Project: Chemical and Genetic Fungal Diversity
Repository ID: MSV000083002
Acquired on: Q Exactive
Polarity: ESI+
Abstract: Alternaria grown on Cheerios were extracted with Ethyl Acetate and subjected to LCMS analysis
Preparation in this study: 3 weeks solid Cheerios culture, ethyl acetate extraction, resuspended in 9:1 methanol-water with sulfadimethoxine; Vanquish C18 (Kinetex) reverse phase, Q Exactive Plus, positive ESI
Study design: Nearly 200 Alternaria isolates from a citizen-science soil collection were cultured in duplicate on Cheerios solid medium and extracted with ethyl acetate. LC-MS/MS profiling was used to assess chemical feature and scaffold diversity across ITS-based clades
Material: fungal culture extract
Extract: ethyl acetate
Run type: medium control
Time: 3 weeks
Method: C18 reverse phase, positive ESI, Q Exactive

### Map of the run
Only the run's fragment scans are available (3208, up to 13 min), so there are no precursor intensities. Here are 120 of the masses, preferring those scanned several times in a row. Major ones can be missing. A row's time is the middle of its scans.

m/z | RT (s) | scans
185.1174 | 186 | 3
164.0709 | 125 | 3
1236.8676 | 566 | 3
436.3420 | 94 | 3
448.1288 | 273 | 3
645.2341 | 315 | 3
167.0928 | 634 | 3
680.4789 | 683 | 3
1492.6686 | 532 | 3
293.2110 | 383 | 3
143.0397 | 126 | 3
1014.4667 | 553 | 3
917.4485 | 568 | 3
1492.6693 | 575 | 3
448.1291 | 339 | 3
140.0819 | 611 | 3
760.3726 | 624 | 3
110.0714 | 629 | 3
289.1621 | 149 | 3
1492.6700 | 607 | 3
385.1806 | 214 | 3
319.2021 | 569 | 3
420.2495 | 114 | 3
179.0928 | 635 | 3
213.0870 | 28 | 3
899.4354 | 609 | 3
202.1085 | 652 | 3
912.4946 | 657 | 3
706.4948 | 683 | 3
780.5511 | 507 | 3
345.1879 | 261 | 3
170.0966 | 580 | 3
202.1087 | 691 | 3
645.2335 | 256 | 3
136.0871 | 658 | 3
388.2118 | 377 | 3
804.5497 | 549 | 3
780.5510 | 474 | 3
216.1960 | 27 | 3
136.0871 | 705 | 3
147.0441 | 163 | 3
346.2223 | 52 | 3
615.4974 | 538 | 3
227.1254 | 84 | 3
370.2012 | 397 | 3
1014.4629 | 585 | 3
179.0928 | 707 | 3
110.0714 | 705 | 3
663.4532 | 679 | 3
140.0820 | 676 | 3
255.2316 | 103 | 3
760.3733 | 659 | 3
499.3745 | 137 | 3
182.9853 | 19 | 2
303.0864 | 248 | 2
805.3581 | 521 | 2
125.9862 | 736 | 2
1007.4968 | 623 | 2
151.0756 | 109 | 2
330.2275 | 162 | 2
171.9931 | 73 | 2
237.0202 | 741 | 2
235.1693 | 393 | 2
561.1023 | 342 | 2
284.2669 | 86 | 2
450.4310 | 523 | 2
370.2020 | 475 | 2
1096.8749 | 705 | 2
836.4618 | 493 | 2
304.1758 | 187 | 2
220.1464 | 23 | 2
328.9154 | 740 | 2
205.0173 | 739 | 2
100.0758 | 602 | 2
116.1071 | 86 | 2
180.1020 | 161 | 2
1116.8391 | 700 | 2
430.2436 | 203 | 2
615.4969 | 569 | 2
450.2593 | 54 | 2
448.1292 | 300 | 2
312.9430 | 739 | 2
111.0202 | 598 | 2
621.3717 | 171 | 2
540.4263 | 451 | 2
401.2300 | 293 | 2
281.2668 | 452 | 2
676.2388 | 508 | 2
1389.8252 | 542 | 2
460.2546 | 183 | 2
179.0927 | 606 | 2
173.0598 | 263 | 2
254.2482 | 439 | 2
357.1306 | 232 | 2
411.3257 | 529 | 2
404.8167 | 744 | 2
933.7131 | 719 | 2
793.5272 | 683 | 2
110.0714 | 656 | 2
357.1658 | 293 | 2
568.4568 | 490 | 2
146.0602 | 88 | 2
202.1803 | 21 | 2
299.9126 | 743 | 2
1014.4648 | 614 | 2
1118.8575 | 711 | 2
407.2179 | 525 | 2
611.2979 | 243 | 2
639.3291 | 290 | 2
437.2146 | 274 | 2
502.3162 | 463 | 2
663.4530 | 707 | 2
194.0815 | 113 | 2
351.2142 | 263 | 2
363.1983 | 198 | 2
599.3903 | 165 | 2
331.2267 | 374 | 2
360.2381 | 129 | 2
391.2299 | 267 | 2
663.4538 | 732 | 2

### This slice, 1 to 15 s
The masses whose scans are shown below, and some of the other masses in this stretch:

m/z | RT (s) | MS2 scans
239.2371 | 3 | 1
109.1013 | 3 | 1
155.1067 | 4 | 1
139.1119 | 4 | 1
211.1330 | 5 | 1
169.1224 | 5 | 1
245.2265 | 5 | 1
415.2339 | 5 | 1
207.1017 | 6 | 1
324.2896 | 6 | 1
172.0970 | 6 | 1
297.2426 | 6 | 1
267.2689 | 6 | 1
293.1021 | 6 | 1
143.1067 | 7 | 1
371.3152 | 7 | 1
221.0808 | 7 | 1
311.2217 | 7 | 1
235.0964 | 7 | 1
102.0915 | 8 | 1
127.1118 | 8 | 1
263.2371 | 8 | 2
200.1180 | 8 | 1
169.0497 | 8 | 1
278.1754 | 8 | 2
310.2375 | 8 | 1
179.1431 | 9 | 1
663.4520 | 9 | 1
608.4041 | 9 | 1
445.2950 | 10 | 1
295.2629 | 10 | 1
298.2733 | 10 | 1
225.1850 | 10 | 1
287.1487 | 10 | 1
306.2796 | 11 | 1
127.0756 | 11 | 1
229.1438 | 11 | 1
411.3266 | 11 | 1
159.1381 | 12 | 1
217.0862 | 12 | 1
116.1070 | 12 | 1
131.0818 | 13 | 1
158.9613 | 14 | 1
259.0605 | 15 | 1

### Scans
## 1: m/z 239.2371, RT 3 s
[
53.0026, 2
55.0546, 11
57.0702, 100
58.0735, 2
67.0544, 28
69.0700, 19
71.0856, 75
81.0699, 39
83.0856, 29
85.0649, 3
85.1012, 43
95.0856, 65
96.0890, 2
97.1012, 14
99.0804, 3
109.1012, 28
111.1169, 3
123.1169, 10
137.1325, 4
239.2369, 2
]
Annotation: Ion formula C16H31O+; adduct and structure open. (p = 1.00). Class: Fatty Acyls.
Peak formulas, by exact mass:
- 239.2369 C16H31O+ precursor
- 123.1169 C9H15+
- 109.1012 C8H13+
- 97.1012 C7H13+
- 95.0856 C7H11+
- 85.1012 C6H13+
- 83.0856 C6H11+
- 81.0699 C6H9+
- 71.0856 C5H11+
- 69.0700 C5H9+
- 67.0544 C5H7+
- 57.0702 C4H9+
- 55.0546 C4H7+

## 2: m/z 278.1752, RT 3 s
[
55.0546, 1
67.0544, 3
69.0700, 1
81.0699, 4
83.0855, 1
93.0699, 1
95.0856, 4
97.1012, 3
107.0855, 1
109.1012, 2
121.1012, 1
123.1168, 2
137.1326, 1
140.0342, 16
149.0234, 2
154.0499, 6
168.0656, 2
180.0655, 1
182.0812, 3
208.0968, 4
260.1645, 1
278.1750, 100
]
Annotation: Likely formula C16H23NO3 ([M+H]+, ion C16H24NO3+). (p = 0.91).
Structure candidates for C16H23NO3 [M+H]+, most likely first:
- 33% Cordypyridone B, C=CC1(C)CC(C)CC(C)C1c1c(O)ccn(O)c1=O
- 16% CC1CC(C)C2c3c(ccn(O)c3=O)OC(C)C2(C)C1
- 12% C=CCC1CC(C)CC(C)C1c1c(O)ccn(O)c1=O
- 10% Hypocrellutin A, CC1CC(C)C2c3c(ccn(O)c3=O)OC(C)(C1)C2C
- 29% not listed
Peak formulas, by exact mass:
- 278.1750 C16H24NO3+ precursor
- 260.1645 C16H22NO2+ (loss of H2O)
- 208.0968 C11H14NO3+ (loss of C5H10)
- 182.0812 C9H12NO3+ (loss of C7H12)
- 180.0655 C9H10NO3+ (loss of C7H14)
- 168.0656 C8H10NO3+
- 154.0499 C7H8NO3+
- 149.0234 C8H5O3+
- 140.0342 C6H6NO3+
- 137.1326 C10H17+
- 123.1168 C9H15+
- 121.1012 C9H13+
- 109.1012 C8H13+
- 107.0855 C8H11+
- 97.1012 C7H13+
- 95.0856 C7H11+
- 93.0699 C7H9+
- 83.0855 C6H11+
- 81.0699 C6H9+
- 69.0700 C5H9+
- 67.0544 C5H7+
- 55.0546 C4H7+

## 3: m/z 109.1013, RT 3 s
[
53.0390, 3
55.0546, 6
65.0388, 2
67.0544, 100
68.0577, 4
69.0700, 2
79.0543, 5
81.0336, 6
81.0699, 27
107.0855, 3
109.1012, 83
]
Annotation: Ion formula C8H13+; adduct and structure open. (p = 1.00).
Peak formulas, by exact mass:
- 109.1012 C8H13+ precursor
- 81.0699 C6H9+ (loss of C2H4)
- 79.0543 C6H7+ (loss of C2H6)
- 67.0544 C5H7+ (loss of C3H6)
- 55.0546 C4H7+ (loss of C4H6)

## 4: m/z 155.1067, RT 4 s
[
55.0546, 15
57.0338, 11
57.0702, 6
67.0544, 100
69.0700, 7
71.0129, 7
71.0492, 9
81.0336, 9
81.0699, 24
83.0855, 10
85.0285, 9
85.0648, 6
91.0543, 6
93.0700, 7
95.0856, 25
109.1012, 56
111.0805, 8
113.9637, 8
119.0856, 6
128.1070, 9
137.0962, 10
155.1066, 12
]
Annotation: Likely formula C9H14O2 ([M+H]+, ion C9H15O2+). (p = 0.83).
Peak formulas, by exact mass:
- 155.1066 C9H15O2+ precursor
- 137.0962 C9H13O+ (loss of H2O)
- 119.0856 C9H11+ (loss of 2 H2O)
- 111.0805 C7H11O+ (loss of C2H4O)
- 109.1012 C8H13+ (loss of CH2O2)
- 95.0856 C7H11+ (loss of C2H4O2)
- 93.0700 C7H9+ (loss of C2H6O2)
- 91.0543 C7H7+
- 85.0648 C5H9O+ (loss of C4H6O)
- 85.0285 C4H5O2+ (loss of C5H10)
- 83.0855 C6H11+ (loss of C3H4O2)
- 81.0699 C6H9+ (loss of C3H6O2)
- 81.0336 C5H5O+ (loss of C4H10O)
- 71.0492 C4H7O+ (loss of C5H8O)
- 71.0129 C3H3O2+ (loss of C6H12)
- 69.0700 C5H9+ (loss of C4H6O2)
- 67.0544 C5H7+ (loss of C4H8O2)
- 57.0702 C4H9+ (loss of C5H6O2)
- 57.0338 C3H5O+ (loss of C6H10O)
- 55.0546 C4H7+

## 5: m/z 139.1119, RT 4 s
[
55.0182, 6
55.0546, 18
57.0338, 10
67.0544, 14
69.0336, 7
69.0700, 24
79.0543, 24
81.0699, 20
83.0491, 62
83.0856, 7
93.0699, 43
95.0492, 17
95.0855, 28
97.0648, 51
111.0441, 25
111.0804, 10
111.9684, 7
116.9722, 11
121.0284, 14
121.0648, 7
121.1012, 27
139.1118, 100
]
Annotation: Ion formula C9H15O+; adduct and structure open. (p = 1.00).
Peak formulas, by exact mass:
- 139.1118 C9H15O+ precursor
- 121.1012 C9H13+ (loss of H2O)
- 111.0804 C7H11O+ (loss of C2H4)
- 97.0648 C6H9O+ (loss of C3H6)
- 95.0855 C7H11+ (loss of C2H4O)
- 95.0492 C6H7O+ (loss of C3H8)
- 93.0699 C7H9+ (loss of C2H6O)
- 83.0856 C6H11+ (loss of C3H4O)
- 83.0491 C5H7O+ (loss of C4H8)
- 81.0699 C6H9+ (loss of C3H6O)
- 79.0543 C6H7+ (loss of C3H8O)
- 69.0700 C5H9+ (loss of C4H6O)
- 69.0336 C4H5O+ (loss of C5H10)
- 67.0544 C5H7+ (loss of C4H8O)
- 57.0338 C3H5O+ (loss of C6H10)
- 55.0546 C4H7+ (loss of C5H8O)
- 55.0182 C3H3O+ (loss of C6H12)

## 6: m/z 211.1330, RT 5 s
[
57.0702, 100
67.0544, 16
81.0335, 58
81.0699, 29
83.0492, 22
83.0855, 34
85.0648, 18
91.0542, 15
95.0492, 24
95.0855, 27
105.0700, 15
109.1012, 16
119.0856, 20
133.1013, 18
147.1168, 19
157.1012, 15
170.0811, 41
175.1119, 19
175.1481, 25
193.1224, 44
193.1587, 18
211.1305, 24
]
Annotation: Ion formula C12H19O3+; adduct and structure open. (p = 1.00).
Peak formulas, by exact mass:
- 211.1305 C12H19O3+ precursor
- 193.1224 C12H17O2+ (loss of H2O)
- 175.1119 C12H15O+ (loss of 2 H2O)
- 157.1012 C12H13+ (loss of 3 H2O)
- 147.1168 C11H15+ (loss of CH2O2 + H2O)
- 133.1013 C10H13+ (loss of C2H6O3)
- 119.0856 C9H11+ (loss of C3H8O3)
- 109.1012 C8H13+
- 105.0700 C8H9+
- 95.0855 C7H11+
- 95.0492 C6H7O+
- 91.0542 C7H7+
- 85.0648 C5H9O+
- 83.0855 C6H11+
- 83.0492 C5H7O+
- 81.0699 C6H9+
- 81.0335 C5H5O+
- 67.0544 C5H7+
- 57.0702 C4H9+

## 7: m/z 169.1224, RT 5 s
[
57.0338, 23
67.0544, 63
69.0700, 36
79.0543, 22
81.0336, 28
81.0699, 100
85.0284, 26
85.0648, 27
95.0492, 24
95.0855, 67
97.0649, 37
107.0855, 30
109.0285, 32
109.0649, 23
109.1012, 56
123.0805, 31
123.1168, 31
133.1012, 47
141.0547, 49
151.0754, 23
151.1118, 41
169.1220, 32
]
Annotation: Formula only (level 4): ion C10H17O2+; adduct uncertain.
Peak formulas, by exact mass:
- 169.1220 C10H17O2+ precursor
- 151.1118 C10H15O+ (loss of H2O)
- 133.1012 C10H13+ (loss of 2 H2O)
- 123.1168 C9H15+ (loss of CH2O2)
- 123.0805 C8H11O+ (loss of C2H6O)
- 109.1012 C8H13+ (loss of C2H4O2)
- 109.0649 C7H9O+ (loss of C3H8O)
- 107.0855 C8H11+ (loss of C2H6O2)
- 97.0649 C6H9O+ (loss of C4H8O)
- 95.0855 C7H11+ (loss of C3H6O2)
- 95.0492 C6H7O+ (loss of C4H10O)
- 85.0648 C5H9O+ (loss of C5H8O)
- 85.0284 C4H5O2+ (loss of C6H12)
- 81.0699 C6H9+ (loss of C4H8O2)
- 81.0336 C5H5O+ (loss of C5H12O)
- 79.0543 C6H7+ (loss of C4H10O2)
- 69.0700 C5H9+
- 67.0544 C5H7+
- 57.0338 C3H5O+

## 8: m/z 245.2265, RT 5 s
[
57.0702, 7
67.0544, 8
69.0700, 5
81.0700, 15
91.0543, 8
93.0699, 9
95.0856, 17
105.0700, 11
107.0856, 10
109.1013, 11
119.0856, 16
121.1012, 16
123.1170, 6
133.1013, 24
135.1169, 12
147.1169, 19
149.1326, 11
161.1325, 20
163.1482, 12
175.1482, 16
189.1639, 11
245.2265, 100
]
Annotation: Ion formula C18H29+; adduct and structure open. (p = 1.00).
Peak formulas, by exact mass:
- 245.2265 C18H29+ precursor
- 189.1639 C14H21+ (loss of C4H8)
- 175.1482 C13H19+ (loss of C5H10)
- 163.1482 C12H19+ (loss of C6H10)
- 161.1325 C12H17+ (loss of C6H12)
- 149.1326 C11H17+ (loss of C7H12)
- 147.1169 C11H15+ (loss of C7H14)
- 135.1169 C10H15+
- 133.1013 C10H13+
- 123.1170 C9H15+
- 121.1012 C9H13+
- 119.0856 C9H11+
- 109.1013 C8H13+
- 107.0856 C8H11+
- 105.0700 C8H9+
- 95.0856 C7H11+
- 93.0699 C7H9+
- 91.0543 C7H7+
- 81.0700 C6H9+
- 69.0700 C5H9+
- 67.0544 C5H7+
- 57.0702 C4H9+

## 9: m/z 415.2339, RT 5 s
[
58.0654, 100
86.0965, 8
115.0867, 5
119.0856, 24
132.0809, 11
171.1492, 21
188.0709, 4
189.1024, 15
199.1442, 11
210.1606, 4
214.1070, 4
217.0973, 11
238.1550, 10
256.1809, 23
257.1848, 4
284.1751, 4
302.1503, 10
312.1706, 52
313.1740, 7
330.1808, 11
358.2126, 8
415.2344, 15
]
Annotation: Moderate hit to Tentoxin, CC(C)CC1NC(=O)C(C)N(C)C(=O)CNC(=O)C(=Cc2ccccc2)N(C)C1=O; C22H30N4O4 as [M+H]+. The formula is firmer than the structure. Class: Organic acids and derivatives > Carboxylic acids and derivatives.
Peak formulas, by exact mass:
- 415.2344 C22H31N4O4+ precursor
- 358.2126 C20H28N3O3+ (loss of C2H3NO)
- 330.1808 C18H24N3O3+ (loss of C4H7NO)
- 312.1706 C18H22N3O2+
- 302.1503 C16H20N3O3+
- 284.1751 C17H22N3O+
- 256.1809 C16H22N3+
- 238.1550 C12H20N3O2+
- 217.0973 C12H13N2O2+
- 210.1606 C11H20N3O+
- 199.1442 C10H19N2O2+
- 189.1024 C11H13N2O+
- 188.0709 C11H10NO2+
- 171.1492 C9H19N2O+
- 132.0809 C9H10N+
- 115.0867 C5H11N2O+
- 86.0965 C5H12N+
- 58.0654 C3H8N+

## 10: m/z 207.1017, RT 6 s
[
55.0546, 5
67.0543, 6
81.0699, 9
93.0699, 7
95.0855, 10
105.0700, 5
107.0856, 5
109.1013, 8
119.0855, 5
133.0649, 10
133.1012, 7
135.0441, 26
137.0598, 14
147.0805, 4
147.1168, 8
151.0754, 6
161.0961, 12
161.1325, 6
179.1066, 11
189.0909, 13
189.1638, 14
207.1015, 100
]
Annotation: Ion formula C12H15O3+; adduct and structure open. (p = 0.99).
Peak formulas, by exact mass:
- 207.1015 C12H15O3+ precursor
- 189.0909 C12H13O2+ (loss of H2O)
- 179.1066 C11H15O2+ (loss of CO)
- 161.0961 C11H13O+ (loss of CH2O2)
- 151.0754 C9H11O2+ (loss of C3H4O)
- 147.0805 C10H11O+ (loss of C2H4O2)
- 137.0598 C8H9O2+ (loss of C4H6O)
- 135.0441 C8H7O2+ (loss of C4H8O)
- 133.1012 C10H13+ (loss of C2H2O3)
- 133.0649 C9H9O+ (loss of C3H6O2)
- 119.0855 C9H11+ (loss of C3H4O3)
- 109.1013 C8H13+ (loss of C4H2O3)
- 107.0856 C8H11+
- 105.0700 C8H9+
- 95.0855 C7H11+
- 93.0699 C7H9+
- 81.0699 C6H9+
- 67.0543 C5H7+
- 55.0546 C4H7+

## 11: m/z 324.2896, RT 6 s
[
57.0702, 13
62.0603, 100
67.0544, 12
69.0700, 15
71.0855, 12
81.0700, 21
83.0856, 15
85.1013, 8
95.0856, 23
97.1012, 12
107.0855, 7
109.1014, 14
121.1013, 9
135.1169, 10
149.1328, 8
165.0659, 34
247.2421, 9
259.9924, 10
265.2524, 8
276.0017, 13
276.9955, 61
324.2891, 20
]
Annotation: NAE 18:2, C20H37NO2, [M+H]+; N-acylethanolamine by its class-specific fragments. Double-bond position and branching are not determined.
Peak formulas, by exact mass:
- 324.2891 C20H38NO2+ precursor
- 265.2524 C18H33O+ (loss of C2H5NO)
- 247.2421 C18H31+ (loss of C2H7NO2)
- 149.1328 C11H17+
- 135.1169 C10H15+
- 121.1013 C9H13+
- 109.1014 C8H13+
- 107.0855 C8H11+
- 97.1012 C7H13+
- 95.0856 C7H11+
- 85.1013 C6H13+
- 83.0856 C6H11+
- 81.0700 C6H9+
- 71.0855 C5H11+
- 69.0700 C5H9+
- 67.0544 C5H7+
- 62.0603 C2H8NO+
- 57.0702 C4H9+

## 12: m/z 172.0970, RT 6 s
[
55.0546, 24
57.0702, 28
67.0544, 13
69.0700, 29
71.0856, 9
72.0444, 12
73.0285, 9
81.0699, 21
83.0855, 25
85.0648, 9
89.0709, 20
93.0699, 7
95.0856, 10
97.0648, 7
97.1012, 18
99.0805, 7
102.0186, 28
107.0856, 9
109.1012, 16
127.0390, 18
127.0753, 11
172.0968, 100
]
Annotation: Likely formula C8H13NO3 ([M+H]+, ion C8H14NO3+). (p = 0.83).
Peak formulas, by exact mass:
- 172.0968 C8H14NO3+ precursor
- 127.0753 C7H11O2+ (loss of CH3NO)
- 127.0390 C6H7O3+ (loss of C2H7N)
- 102.0186 C3H4NO3+ (loss of C5H10)
- 99.0805 C6H11O+ (loss of C2H3NO2)
- 97.1012 C7H13+ (loss of CHNO3)
- 97.0648 C6H9O+ (loss of C2H5NO2)
- 95.0856 C7H11+ (loss of CH3NO3)
- 93.0699 C7H9+ (loss of CH5NO3)
- 85.0648 C5H9O+ (loss of C3H5NO2)
- 83.0855 C6H11+ (loss of C2H3NO3)
- 81.0699 C6H9+ (loss of C2H5NO3)
- 73.0285 C3H5O2+ (loss of C5H9NO)
- 72.0444 C3H6NO+
- 71.0856 C5H11+
- 69.0700 C5H9+
- 67.0544 C5H7+
- 57.0702 C4H9+
- 55.0546 C4H7+

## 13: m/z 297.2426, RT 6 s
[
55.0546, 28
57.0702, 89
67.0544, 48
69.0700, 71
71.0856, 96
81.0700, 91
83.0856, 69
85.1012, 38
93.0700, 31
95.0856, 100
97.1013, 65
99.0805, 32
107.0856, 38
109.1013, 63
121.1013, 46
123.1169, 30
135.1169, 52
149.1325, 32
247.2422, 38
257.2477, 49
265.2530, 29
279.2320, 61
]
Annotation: Ion formula C18H33O3+; adduct and structure open. (p = 1.00).
Peak formulas, by exact mass:
- 279.2320 C18H31O2+ (loss of H2O)
- 149.1325 C11H17+
- 135.1169 C10H15+
- 123.1169 C9H15+
- 121.1013 C9H13+
- 109.1013 C8H13+
- 107.0856 C8H11+
- 99.0805 C6H11O+
- 97.1013 C7H13+
- 95.0856 C7H11+
- 93.0700 C7H9+
- 85.1012 C6H13+
- 83.0856 C6H11+
- 81.0700 C6H9+
- 71.0856 C5H11+
- 69.0700 C5H9+
- 67.0544 C5H7+
- 57.0702 C4H9+
- 55.0546 C4H7+

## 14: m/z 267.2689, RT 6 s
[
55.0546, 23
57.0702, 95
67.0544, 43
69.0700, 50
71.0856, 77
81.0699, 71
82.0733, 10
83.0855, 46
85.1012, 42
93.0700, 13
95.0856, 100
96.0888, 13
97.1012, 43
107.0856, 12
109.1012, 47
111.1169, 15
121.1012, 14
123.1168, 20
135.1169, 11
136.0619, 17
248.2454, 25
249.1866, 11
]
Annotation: Ion formula C18H35O+; adduct and structure open. (p = 1.00).
Peak formulas, by exact mass:
- 135.1169 C10H15+
- 123.1168 C9H15+
- 121.1012 C9H13+
- 111.1169 C8H15+
- 109.1012 C8H13+
- 107.0856 C8H11+
- 97.1012 C7H13+
- 95.0856 C7H11+
- 93.0700 C7H9+
- 85.1012 C6H13+
- 83.0855 C6H11+
- 81.0699 C6H9+
- 71.0856 C5H11+
- 69.0700 C5H9+
- 67.0544 C5H7+
- 57.0702 C4H9+
- 55.0546 C4H7+

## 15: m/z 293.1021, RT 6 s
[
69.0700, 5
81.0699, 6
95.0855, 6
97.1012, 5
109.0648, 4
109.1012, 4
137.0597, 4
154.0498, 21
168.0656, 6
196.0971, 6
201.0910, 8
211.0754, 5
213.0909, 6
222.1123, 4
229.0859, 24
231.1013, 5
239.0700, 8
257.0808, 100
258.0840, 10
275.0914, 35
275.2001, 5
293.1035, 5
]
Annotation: [M+H]+ of C15H16O6. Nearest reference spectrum Altenuene, COc1cc(O)c2c(c1)C1=CC(O)C(O)CC1(C)OC2=O; the fit is partial, so an isomer is as likely. (Organoheterocyclic compounds > Benzopyrans).
Peak formulas, by exact mass:
- 293.1035 C15H17O6+ precursor
- 275.0914 C15H15O5+ (loss of H2O)
- 257.0808 C15H13O4+ (loss of 2 H2O)
- 239.0700 C15H11O3+ (loss of 3 H2O)
- 231.1013 C14H15O3+ (loss of CH2O3)
- 229.0859 C14H13O3+ (loss of CH2O2 + H2O)
- 213.0909 C14H13O2+ (loss of CH4O4)
- 211.0754 C14H11O2+
- 201.0910 C13H13O2+ (loss of C2H4O4)

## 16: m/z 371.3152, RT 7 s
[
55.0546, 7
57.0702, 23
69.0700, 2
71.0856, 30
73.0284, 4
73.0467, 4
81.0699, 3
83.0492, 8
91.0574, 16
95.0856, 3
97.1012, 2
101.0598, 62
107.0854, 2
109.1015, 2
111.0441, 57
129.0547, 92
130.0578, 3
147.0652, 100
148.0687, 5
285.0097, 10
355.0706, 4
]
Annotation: Formula C22H42O4, ion [M+H]+. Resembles Di(2-ethylhexyl) adipate (CCCCC(CC)COC(=O)CCCCC(=O)OCC(CC)CCCC) but not peak for peak; possibly an isomer. Class: Lipids and lipid-like molecules / Fatty Acyls.
Peak formulas, by exact mass:
- 147.0652 C6H11O4+
- 129.0547 C6H9O3+
- 111.0441 C6H7O2+
- 101.0598 C5H9O2+
- 83.0492 C5H7O+
- 71.0856 C5H11+
- 57.0702 C4H9+
- 55.0546 C4H7+

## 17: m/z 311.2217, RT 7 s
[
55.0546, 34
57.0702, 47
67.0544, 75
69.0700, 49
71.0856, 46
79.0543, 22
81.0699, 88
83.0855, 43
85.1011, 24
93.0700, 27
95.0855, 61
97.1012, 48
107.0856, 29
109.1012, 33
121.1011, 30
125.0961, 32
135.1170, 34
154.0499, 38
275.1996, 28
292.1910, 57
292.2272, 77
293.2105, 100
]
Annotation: Ion formula C18H31O4+; adduct and structure open. (p = 1.00).
Peak formulas, by exact mass:
- 293.2105 C18H29O3+ (loss of H2O)
- 275.1996 C18H27O2+ (loss of 2 H2O)
- 135.1170 C10H15+
- 125.0961 C8H13O+
- 121.1011 C9H13+
- 109.1012 C8H13+
- 107.0856 C8H11+
- 97.1012 C7H13+
- 95.0855 C7H11+
- 93.0700 C7H9+
- 85.1011 C6H13+
- 83.0855 C6H11+
- 81.0699 C6H9+
- 79.0543 C6H7+
- 71.0856 C5H11+
- 69.0700 C5H9+
- 67.0544 C5H7+
- 57.0702 C4H9+
- 55.0546 C4H7+

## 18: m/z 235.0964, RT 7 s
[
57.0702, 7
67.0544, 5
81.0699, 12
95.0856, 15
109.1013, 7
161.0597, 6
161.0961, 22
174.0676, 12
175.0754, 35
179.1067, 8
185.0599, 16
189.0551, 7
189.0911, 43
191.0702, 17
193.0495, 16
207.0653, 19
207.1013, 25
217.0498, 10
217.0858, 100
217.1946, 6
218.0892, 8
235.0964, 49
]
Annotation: Likely formula C13H14O4 ([M+H]+, ion C13H15O4+). (p = 0.81).
Peak formulas, by exact mass:
- 235.0964 C13H15O4+ precursor
- 217.0858 C13H13O3+ (loss of H2O)
- 207.1013 C12H15O3+ (loss of CO)
- 207.0653 C11H11O4+ (loss of C2H4)
- 193.0495 C10H9O4+ (loss of C3H6)
- 191.0702 C11H11O3+ (loss of C2H4O)
- 189.0911 C12H13O2+ (loss of CH2O2)
- 189.0551 C11H9O3+ (loss of C2H6O)
- 185.0599 C12H9O2+
- 179.1067 C11H15O2+ (loss of C2O2)
- 175.0754 C11H11O2+ (loss of C2H4O2)
- 174.0676 C11H10O2+•
- 161.0961 C11H13O+ (loss of C2H2O3)
- 161.0597 C10H9O2+ (loss of C3H6O2)
- 95.0856 C7H11+
- 81.0699 C6H9+
- 67.0544 C5H7+
- 57.0702 C4H9+

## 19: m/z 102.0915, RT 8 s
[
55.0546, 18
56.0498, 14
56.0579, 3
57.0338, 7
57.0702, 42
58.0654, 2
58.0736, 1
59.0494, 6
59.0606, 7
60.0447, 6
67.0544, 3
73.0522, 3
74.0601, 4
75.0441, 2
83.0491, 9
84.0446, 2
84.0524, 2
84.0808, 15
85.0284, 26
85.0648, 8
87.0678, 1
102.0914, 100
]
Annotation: Ion formula C5H12NO+; adduct and structure open. (p = 1.00).
Peak formulas, by exact mass:
- 102.0914 C5H12NO+ precursor
- 85.0648 C5H9O+ (loss of NH3)
- 84.0808 C5H10N+ (loss of H2O)
- 74.0601 C3H8NO+ (loss of C2H4)
- 67.0544 C5H7+ (loss of H2O + NH3)
- 60.0447 C2H6NO+ (loss of C3H6)
- 59.0494 C3H7O+ (loss of C2H5N)
- 58.0654 C3H8N+ (loss of C2H4O)
- 57.0702 C4H9+ (loss of CH3NO)
- 57.0338 C3H5O+ (loss of C2H7N)
- 56.0498 C3H6N+ (loss of C2H6O)
- 55.0546 C4H7+ (loss of CH5NO)

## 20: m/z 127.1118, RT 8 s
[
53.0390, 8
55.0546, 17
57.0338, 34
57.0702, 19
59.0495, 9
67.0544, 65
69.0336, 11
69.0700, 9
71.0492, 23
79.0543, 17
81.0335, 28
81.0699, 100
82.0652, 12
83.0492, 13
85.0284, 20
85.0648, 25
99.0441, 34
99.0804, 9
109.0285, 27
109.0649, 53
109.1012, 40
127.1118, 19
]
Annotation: Likely formula C8H14O ([M+H]+, ion C8H15O+). (p = 0.98).
Peak formulas, by exact mass:
- 127.1118 C8H15O+ precursor
- 109.1012 C8H13+ (loss of H2O)
- 99.0804 C6H11O+ (loss of C2H4)
- 85.0648 C5H9O+ (loss of C3H6)
- 83.0492 C5H7O+ (loss of C3H8)
- 81.0699 C6H9+ (loss of C2H6O)
- 79.0543 C6H7+
- 71.0492 C4H7O+ (loss of C4H8)
- 69.0700 C5H9+ (loss of C3H6O)
- 69.0336 C4H5O+ (loss of C4H10)
- 67.0544 C5H7+ (loss of C3H8O)
- 59.0495 C3H7O+ (loss of C5H8)
- 57.0702 C4H9+ (loss of C4H6O)
- 57.0338 C3H5O+ (loss of C5H10)
- 55.0546 C4H7+ (loss of C4H8O)
- 53.0390 C4H5+ (loss of C4H10O)

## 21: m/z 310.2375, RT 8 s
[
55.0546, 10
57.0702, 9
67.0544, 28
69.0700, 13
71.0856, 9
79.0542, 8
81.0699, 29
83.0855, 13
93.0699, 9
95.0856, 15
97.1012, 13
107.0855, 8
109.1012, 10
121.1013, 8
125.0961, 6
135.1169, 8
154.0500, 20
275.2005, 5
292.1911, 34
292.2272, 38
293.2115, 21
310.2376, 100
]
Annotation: Ion formula C18H32NO3+; adduct and structure open. (p = 1.00).
Peak formulas, by exact mass:
- 310.2376 C18H32NO3+ precursor
- 293.2115 C18H29O3+ (loss of NH3)
- 292.2272 C18H30NO2+ (loss of H2O)
- 275.2005 C18H27O2+ (loss of H2O + NH3)
- 154.0500 C7H8NO3+
- 135.1169 C10H15+
- 125.0961 C8H13O+
- 121.1013 C9H13+
- 109.1012 C8H13+
- 107.0855 C8H11+
- 97.1012 C7H13+
- 95.0856 C7H11+
- 93.0699 C7H9+
- 83.0855 C6H11+
- 81.0699 C6H9+
- 79.0542 C6H7+
- 71.0856 C5H11+
- 69.0700 C5H9+
- 67.0544 C5H7+
- 57.0702 C4H9+
- 55.0546 C4H7+

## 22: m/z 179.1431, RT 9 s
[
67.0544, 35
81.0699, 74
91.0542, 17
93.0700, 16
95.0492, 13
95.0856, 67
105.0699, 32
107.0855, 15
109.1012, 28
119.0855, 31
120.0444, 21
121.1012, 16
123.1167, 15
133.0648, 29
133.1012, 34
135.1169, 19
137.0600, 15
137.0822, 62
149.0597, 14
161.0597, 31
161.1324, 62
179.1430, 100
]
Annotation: Ion formula C12H19O+; adduct and structure open. (p = 1.00).
Peak formulas, by exact mass:
- 179.1430 C12H19O+ precursor
- 161.1324 C12H17+ (loss of H2O)
- 135.1169 C10H15+ (loss of C2H4O)
- 133.1012 C10H13+ (loss of C2H6O)
- 123.1167 C9H15+ (loss of C3H4O)
- 121.1012 C9H13+ (loss of C3H6O)
- 119.0855 C9H11+ (loss of C3H8O)
- 109.1012 C8H13+ (loss of C4H6O)
- 107.0855 C8H11+ (loss of C4H8O)
- 105.0699 C8H9+ (loss of C4H10O)
- 95.0856 C7H11+ (loss of C5H8O)
- 95.0492 C6H7O+ (loss of C6H12)
- 93.0700 C7H9+ (loss of C5H10O)
- 91.0542 C7H7+ (loss of C5H12O)
- 81.0699 C6H9+ (loss of C6H10O)
- 67.0544 C5H7+

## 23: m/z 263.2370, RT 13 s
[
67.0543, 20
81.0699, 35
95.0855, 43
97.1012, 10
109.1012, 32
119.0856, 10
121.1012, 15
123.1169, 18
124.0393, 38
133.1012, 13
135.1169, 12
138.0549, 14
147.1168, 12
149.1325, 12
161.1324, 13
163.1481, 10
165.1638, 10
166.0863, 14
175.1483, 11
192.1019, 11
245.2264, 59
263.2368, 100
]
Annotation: Ion formula C18H31O+; adduct and structure open. (p = 1.00).
Peak formulas, by exact mass:
- 263.2368 C18H31O+ precursor
- 245.2264 C18H29+ (loss of H2O)
- 175.1483 C13H19+ (loss of C5H12O)
- 165.1638 C12H21+ (loss of C6H10O)
- 163.1481 C12H19+
- 161.1324 C12H17+
- 149.1325 C11H17+
- 147.1168 C11H15+
- 135.1169 C10H15+
- 133.1012 C10H13+
- 123.1169 C9H15+
- 121.1012 C9H13+
- 119.0856 C9H11+
- 109.1012 C8H13+
- 97.1012 C7H13+
- 95.0855 C7H11+
- 81.0699 C6H9+
- 67.0543 C5H7+

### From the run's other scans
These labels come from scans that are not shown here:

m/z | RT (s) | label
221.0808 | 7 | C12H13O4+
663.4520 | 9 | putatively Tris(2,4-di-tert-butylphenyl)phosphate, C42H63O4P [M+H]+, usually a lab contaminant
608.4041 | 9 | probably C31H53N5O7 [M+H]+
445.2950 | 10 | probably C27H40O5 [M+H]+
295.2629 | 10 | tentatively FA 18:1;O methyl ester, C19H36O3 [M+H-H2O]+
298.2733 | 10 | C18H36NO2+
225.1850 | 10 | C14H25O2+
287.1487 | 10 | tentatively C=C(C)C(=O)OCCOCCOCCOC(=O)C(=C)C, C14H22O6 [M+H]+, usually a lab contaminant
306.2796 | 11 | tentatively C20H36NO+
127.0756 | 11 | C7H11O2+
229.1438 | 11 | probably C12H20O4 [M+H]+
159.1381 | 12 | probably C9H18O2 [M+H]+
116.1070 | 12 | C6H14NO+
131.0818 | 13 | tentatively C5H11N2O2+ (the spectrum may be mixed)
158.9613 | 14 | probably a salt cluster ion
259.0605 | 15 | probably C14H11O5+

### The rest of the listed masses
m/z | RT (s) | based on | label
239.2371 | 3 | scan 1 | C16H31O+
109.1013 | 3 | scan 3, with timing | probably [M+H-H2O]+ of the molecule that gives 127.1118 (C8H14O)
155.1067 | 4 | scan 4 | probably C9H14O2 [M+H]+
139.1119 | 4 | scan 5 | C9H15O+
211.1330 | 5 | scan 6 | C12H19O3+
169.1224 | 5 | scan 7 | C10H17O2+
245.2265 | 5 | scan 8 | C18H29+
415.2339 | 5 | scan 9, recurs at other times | tentatively Tentoxin or an isomer, C22H30N4O4 [M+H]+ (perhaps background, or a peak's tail)
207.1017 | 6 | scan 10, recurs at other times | C12H15O3+ (perhaps background, or a peak's tail)
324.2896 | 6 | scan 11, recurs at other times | NAE 18:2, C20H37NO2 [M+H]+ (perhaps background, or a peak's tail)
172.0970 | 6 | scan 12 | probably C8H13NO3 [M+H]+
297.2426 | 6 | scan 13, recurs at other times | C18H33O3+ (perhaps background, or a peak's tail)
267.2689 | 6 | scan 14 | C18H35O+
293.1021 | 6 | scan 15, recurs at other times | tentatively Altenuene or an isomer, C15H16O6 [M+H]+ (perhaps background, or a peak's tail)
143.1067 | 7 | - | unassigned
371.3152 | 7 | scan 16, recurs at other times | tentatively Di(2-ethylhexyl) adipate or an isomer, C22H42O4 [M+H]+, usually a lab contaminant (perhaps background, or a peak's tail)
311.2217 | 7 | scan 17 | C18H31O4+
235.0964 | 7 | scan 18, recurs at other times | probably C13H14O4 [M+H]+ (perhaps background, or a peak's tail)
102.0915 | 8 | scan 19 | C5H12NO+
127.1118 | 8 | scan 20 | probably C8H14O [M+H]+
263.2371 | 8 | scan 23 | C18H31O+
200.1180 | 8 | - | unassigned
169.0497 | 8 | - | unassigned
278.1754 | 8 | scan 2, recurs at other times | probably C16H23NO3 [M+H]+ (perhaps background, or a peak's tail)
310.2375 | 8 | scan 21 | C18H32NO3+
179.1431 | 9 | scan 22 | C12H19O+
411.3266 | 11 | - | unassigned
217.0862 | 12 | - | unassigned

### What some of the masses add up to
- At 8 s, 2 masses probably come from one molecule, C8H14O: 127.1118 [M+H]+ and 109.1013 [M+H-H2O]+.